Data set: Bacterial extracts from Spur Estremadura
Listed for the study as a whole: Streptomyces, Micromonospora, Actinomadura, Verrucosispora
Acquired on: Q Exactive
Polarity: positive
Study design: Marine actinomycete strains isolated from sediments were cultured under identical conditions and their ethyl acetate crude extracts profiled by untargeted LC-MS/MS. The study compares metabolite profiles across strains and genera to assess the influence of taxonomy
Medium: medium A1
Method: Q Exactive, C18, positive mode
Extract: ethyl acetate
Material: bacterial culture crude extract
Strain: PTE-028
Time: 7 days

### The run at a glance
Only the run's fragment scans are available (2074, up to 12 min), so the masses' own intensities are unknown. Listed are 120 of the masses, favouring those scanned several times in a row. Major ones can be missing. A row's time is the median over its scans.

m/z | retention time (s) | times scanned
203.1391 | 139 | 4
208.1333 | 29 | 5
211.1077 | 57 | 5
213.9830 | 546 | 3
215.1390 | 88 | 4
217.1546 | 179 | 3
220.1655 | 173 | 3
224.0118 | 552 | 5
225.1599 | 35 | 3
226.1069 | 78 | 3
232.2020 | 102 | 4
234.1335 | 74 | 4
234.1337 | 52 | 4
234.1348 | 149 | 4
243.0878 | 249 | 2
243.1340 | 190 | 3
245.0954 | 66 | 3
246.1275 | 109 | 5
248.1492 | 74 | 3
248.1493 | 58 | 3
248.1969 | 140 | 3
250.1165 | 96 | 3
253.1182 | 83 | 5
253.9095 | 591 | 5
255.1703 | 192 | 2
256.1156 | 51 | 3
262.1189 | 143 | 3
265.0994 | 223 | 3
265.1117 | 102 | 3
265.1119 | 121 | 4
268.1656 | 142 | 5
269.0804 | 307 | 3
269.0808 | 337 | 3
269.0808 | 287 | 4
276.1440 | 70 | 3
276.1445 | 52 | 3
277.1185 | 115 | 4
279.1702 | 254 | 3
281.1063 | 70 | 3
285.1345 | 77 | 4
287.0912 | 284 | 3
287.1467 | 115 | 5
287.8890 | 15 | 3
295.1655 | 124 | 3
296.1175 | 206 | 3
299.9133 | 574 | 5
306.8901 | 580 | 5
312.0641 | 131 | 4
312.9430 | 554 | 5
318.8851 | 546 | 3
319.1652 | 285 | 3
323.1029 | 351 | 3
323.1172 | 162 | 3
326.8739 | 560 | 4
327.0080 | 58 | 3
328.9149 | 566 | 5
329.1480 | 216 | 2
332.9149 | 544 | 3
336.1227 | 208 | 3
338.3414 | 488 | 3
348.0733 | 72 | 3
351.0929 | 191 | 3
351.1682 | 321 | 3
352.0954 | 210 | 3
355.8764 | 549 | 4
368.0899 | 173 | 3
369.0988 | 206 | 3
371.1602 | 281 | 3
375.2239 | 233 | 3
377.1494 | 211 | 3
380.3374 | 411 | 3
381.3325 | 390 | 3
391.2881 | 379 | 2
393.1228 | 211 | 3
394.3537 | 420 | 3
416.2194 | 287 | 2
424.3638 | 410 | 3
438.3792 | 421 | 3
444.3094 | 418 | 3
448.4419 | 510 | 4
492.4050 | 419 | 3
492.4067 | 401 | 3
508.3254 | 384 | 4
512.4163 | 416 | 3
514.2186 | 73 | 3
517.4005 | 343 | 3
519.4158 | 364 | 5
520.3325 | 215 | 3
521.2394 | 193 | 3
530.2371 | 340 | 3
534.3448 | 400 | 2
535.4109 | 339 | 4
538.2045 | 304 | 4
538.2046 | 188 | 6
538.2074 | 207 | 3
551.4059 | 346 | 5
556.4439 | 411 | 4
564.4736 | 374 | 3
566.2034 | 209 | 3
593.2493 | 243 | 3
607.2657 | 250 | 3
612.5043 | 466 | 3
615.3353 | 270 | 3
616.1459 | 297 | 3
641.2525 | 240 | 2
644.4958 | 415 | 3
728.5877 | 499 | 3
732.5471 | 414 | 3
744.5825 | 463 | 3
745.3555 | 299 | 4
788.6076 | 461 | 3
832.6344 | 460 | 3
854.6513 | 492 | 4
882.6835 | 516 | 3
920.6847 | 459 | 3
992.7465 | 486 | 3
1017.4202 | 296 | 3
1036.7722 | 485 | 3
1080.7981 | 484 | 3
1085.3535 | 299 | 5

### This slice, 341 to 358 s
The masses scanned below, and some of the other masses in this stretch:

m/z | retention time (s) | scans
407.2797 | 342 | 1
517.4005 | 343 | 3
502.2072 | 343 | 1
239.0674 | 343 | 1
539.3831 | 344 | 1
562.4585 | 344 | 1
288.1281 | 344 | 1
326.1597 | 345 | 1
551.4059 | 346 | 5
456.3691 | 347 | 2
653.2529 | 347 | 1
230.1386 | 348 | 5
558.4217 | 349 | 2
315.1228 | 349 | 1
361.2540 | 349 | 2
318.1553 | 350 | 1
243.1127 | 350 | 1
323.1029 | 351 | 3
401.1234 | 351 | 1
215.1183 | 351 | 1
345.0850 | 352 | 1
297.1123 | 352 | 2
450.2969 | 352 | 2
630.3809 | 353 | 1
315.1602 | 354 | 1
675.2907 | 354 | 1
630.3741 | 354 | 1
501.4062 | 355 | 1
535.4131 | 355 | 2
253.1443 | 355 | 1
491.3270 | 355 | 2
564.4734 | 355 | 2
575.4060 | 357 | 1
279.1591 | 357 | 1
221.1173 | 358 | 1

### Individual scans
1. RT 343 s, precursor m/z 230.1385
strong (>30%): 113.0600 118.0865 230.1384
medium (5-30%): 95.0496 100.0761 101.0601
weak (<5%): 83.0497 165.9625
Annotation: Composition C11H20NO4+; not identified further. (p = 1.00).
Annotated peaks: 95.0496: C6H7O+; 100.0761: C5H10NO+; 101.0601: C5H9O2+; 113.0600: C6H9O2+; 118.0865: C5H12NO2+; 230.1384: C11H20NO4+ (precursor)

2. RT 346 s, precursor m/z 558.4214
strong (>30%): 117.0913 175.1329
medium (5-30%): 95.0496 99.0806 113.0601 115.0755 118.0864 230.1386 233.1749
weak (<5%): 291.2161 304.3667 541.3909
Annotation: Composition C27H60NO10+; not identified further. (p = 1.00). Likely class: Organooxygen compounds.
Annotated peaks: 95.0496: C6H7O+; 99.0806: C6H11O+; 113.0601: C6H9O2+; 115.0755: C6H11O2+; 117.0913: C6H13O2+; 175.1329: C9H19O3+; 230.1386: C11H20NO4+; 233.1749: C12H25O4+

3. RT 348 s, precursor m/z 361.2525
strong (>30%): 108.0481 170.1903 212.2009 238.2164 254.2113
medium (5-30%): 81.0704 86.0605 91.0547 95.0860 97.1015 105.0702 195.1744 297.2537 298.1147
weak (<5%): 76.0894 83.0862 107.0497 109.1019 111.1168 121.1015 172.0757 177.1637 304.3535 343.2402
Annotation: By mass alone: 170.1903 C11H24N+, 105.0702 C8H9+, 97.1015 C7H13+, 95.0860 C7H11+, 91.0547 C7H7+, 86.0605 C4H8NO+, 81.0704 C6H9+. Formula candidates: C18H37N2O3S+, score 0.45.

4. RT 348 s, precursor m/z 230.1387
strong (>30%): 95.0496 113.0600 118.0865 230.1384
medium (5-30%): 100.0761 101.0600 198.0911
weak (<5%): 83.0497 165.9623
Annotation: Composition C11H20NO4+; not identified further. (p = 1.00).
Annotated peaks: 83.0497: C5H7O+; 95.0496: C6H7O+; 100.0761: C5H10NO+; 101.0600: C5H9O2+; 113.0600: C6H9O2+; 118.0865: C5H12NO2+; 230.1384: C11H20NO4+ (precursor)

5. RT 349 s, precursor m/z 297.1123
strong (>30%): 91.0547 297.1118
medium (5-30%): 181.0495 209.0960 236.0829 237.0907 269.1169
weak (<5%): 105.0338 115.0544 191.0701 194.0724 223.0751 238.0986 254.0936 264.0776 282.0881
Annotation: Composition C18H17O4+; not identified further. (p = 1.00).
Annotated peaks: 91.0547: C7H7+; 115.0544: C9H7+; 181.0495: C9H9O4+; 191.0701: C11H11O3+; 209.0960: C15H13O+ loss of C3H4O3; 237.0907: C16H13O2+ loss of C2H4O2; 269.1169: C17H17O3+ loss of CO; 297.1118: C18H17O4+ (precursor)

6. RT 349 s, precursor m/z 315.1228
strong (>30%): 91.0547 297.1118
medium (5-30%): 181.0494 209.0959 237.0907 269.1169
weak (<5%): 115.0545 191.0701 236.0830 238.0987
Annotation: C18H19O5+; most likely C18H18O5 as [M+H]+. No structure assigned. (p = 0.99).
Annotated peaks: 91.0547: C7H7+; 181.0494: C9H9O4+; 209.0959: C15H13O+; 237.0907: C16H13O2+ loss of C2H6O3; 269.1169: C17H17O3+ loss of CH2O2; 297.1118: C18H17O4+ loss of H2O

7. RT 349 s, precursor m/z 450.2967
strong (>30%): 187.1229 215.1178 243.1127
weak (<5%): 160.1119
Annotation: Formula candidates: C24H40N3O5+, score 0.61. Top candidate: [M+H]+ of C24H39N3O5. If C24H40N3O5+: fragments: 243.1127 C14H15N2O2+, 215.1178 C13H15N2O+, 187.1229 C12H15N2+, 160.1119 C11H14N+.

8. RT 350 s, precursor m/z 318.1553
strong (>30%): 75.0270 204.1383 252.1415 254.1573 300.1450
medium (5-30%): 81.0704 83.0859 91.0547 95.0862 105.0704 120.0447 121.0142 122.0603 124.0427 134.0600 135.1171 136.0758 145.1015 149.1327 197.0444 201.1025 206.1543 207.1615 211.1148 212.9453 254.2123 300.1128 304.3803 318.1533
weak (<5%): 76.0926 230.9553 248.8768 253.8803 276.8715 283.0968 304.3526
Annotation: Precursor loses H2O to 300.1450. By mass alone: 122.0603 C7H8NO+, 105.0704 C8H9+, 95.0862 C7H11+, 91.0547 C7H7+, 83.0859 C6H11+, 81.0704 C6H9+.

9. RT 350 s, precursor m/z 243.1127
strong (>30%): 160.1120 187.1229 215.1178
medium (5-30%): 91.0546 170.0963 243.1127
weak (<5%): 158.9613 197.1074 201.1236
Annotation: Composition C14H15N2O2+; not identified further. (p = 0.99).
Annotated peaks: 91.0546: C7H7+; 160.1120: C11H14N+ loss of C3HNO2; 170.0963: C12H12N+ loss of C2H3NO2; 187.1229: C12H15N2+ loss of C2O2; 197.1074: C13H13N2+ loss of CH2O2; 215.1178: C13H15N2O+ loss of CO; 243.1127: C14H15N2O2+ (precursor)

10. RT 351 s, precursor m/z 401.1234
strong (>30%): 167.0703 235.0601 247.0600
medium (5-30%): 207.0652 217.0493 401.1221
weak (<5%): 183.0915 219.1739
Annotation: C21H21O8+; most likely C21H20O8 as [M+H]+. No structure assigned. (p = 0.76).
Annotated peaks: 167.0703: C9H11O3+; 207.0652: C11H11O4+; 217.0493: C12H9O4+; 235.0601: C12H11O5+; 247.0600: C13H11O5+; 401.1221: C21H21O8+ (precursor)
Ranked candidates for C21H20O8 [M+H]+: COc1cc(C2c3cc4c(c(O)c3CC3COC(=O)C32)OCO4)cc(OC)c1O 0.34; not listed 0.66

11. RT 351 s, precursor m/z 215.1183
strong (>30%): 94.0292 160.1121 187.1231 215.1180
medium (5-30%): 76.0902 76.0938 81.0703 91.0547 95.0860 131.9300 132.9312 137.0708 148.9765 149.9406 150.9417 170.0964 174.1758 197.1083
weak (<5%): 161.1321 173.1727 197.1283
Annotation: Composition C13H15N2O+; not identified further. (p = 0.99).
Annotated peaks: 81.0703: C6H9+; 91.0547: C7H7+; 94.0292: C5H4NO+; 95.0860: C7H11+; 137.0708: C7H9N2O+ loss of C6H6; 160.1121: C11H14N+ loss of C2HNO; 170.0964: C12H12N+ loss of CH3NO; 187.1231: C12H15N2+ loss of CO; 197.1083: C13H13N2+ loss of H2O; 215.1180: C13H15N2O+ (precursor)
Ranked candidates for C13H16N2O2 [M+H-H2O]+: Aminoglutethimide, CCC1(c2ccc(N)cc2)CCC(=O)NC1=O 0.15; not listed 0.85

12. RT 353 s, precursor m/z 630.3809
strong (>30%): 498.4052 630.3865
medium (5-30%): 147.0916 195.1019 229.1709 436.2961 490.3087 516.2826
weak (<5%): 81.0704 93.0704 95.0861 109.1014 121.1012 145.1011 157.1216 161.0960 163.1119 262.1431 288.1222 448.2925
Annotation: By mass alone: 147.0916 C9H11N2+, 145.1011 C11H13+, 121.1012 C9H13+, 109.1014 C8H13+, 81.0704 C6H9+.

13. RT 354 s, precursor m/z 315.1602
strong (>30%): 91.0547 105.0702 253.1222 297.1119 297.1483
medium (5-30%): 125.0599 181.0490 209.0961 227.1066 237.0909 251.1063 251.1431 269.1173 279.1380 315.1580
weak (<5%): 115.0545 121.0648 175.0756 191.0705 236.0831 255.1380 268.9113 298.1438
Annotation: Best ion formula, uncertain: C19H23O4+. (p = 0.83).
Annotated peaks: 91.0547: C7H7+; 105.0702: C8H9+; 115.0545: C9H7+; 125.0599: C7H9O2+; 175.0756: C11H11O2+; 181.0490: C9H9O4+; 209.0961: C15H13O+; 227.1066: C15H15O2+ loss of C4H8O2; 237.0909: C16H13O2+; 251.1063: C17H15O2+; 251.1431: C18H19O+ loss of CH2O2 + H2O; 253.1222: C17H17O2+ loss of C2H6O2; 269.1173: C17H17O3+ loss of C2H6O; 279.1380: C19H19O2+ loss of 2 H2O; 297.1483: C19H21O3+ loss of H2O; 315.1580: C19H23O4+ (precursor)
Ranked candidates for C19H22O4 [M+H]+: Neocryptotanshinone, CC(CO)C1=C(O)c2ccc3c(c2C(=O)C1=O)CCCC3(C)C 0.19; not listed 0.81

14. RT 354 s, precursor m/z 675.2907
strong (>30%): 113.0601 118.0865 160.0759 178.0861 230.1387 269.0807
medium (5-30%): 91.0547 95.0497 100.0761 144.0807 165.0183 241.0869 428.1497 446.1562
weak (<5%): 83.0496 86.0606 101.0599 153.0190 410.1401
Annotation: By mass alone: 144.0807 C10H10N+, 118.0865 C5H12NO2+, 113.0601 C6H9O2+, 100.0761 C5H10NO+, 95.0497 C6H7O+, 91.0547 C7H7+.

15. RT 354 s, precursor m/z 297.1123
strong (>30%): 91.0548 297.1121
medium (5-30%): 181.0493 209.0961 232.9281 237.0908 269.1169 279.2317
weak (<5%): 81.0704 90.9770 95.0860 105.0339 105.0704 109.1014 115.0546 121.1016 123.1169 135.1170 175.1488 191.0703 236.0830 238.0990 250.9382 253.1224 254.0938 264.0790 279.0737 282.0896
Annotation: Appears at about the same time as scan 6, and the two masses fit one molecule, C18H18O5, as [M+H]+ there and [M+H-H2O]+ here. That would make the ion C18H17O4+.
Annotated peaks: 81.0704: C6H9+; 91.0548: C7H7+; 95.0860: C7H11+; 105.0339: C7H5O+; 105.0704: C8H9+; 115.0546: C9H7+; 181.0493: C9H9O4+; 191.0703: C11H11O3+; 209.0961: C15H13O+ loss of C3H4O3; 237.0908: C16H13O2+ loss of C2H4O2; 253.1224: C17H17O2+ loss of CO2; 269.1169: C17H17O3+ loss of CO; 297.1121: C18H17O4+ (precursor)

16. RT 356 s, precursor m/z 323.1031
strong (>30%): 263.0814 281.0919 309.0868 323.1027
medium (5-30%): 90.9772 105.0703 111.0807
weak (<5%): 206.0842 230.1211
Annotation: Tentatively COC(=O)c1cc2c([nH]c3ccccc32)c(-c2ccc(CO)o2)n1 (C18H14N2O4, [M+H]+). (p = 0.63).
Annotated peaks: 105.0703: C8H9+; 263.0814: C16H11N2O2+ loss of C2H4O2; 281.0919: C16H13N2O3+ loss of C2H2O; 309.0868: C17H13N2O4+ loss of CH2; 323.1027: C18H15N2O4+ (precursor)
Ranked candidates for C18H14N2O4 [M+H]+: COC(=O)c1cc2c([nH]c3ccccc32)c(-c2ccc(CO)o2)n1 0.63; not listed 0.37

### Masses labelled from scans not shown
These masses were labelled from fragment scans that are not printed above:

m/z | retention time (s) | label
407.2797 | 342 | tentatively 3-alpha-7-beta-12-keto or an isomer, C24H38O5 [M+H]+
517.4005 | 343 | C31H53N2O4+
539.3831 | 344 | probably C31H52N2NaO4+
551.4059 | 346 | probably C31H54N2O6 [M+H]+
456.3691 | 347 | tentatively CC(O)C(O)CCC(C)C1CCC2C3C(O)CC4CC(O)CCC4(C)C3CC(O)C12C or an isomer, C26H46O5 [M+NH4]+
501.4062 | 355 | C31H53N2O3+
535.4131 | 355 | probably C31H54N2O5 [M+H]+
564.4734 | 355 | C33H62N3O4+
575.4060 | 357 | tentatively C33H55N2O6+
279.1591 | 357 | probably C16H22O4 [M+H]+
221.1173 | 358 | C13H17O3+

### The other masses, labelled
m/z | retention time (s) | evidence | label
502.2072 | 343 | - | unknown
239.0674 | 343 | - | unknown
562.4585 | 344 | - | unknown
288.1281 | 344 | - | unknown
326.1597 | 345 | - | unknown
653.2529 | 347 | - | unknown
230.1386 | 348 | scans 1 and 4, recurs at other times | C11H20NO4+ (perhaps background, or a peak's tail)
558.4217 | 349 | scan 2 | C27H60NO10+
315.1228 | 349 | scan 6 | probably C18H18O5 [M+H]+
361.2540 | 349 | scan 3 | unknown
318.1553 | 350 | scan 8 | unknown
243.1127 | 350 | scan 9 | C14H15N2O2+
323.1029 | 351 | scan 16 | tentatively COC(=O)c1cc2c([nH]c3ccccc32)c(-c2ccc(CO)o2)n1, C18H14N2O4 [M+H]+
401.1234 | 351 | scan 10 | probably C21H20O8 [M+H]+
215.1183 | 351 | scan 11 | C13H15N2O+
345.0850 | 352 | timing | probably [M+Na]+ of the molecule that gives 323.1029 (C18H14N2O4)
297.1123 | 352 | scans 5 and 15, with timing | probably [M+H-H2O]+ of the molecule that gives 315.1228 (C18H18O5)
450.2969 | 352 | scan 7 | unknown
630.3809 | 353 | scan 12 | unknown
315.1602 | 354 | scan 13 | tentatively C19H23O4+
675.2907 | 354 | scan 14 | unknown
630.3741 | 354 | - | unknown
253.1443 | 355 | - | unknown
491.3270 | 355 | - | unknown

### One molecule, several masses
- At 349 s, 2 masses probably come from one molecule, C18H18O5: 315.1228 [M+H]+ and 297.1123 [M+H-H2O]+.
- At 351 s, 2 masses probably come from one molecule, tentatively COC(=O)c1cc2c([nH]c3ccccc32)c(-c2ccc(CO)o2)n1 (C18H14N2O4): 323.1029 [M+H]+ and 345.0850 [M+Na]+.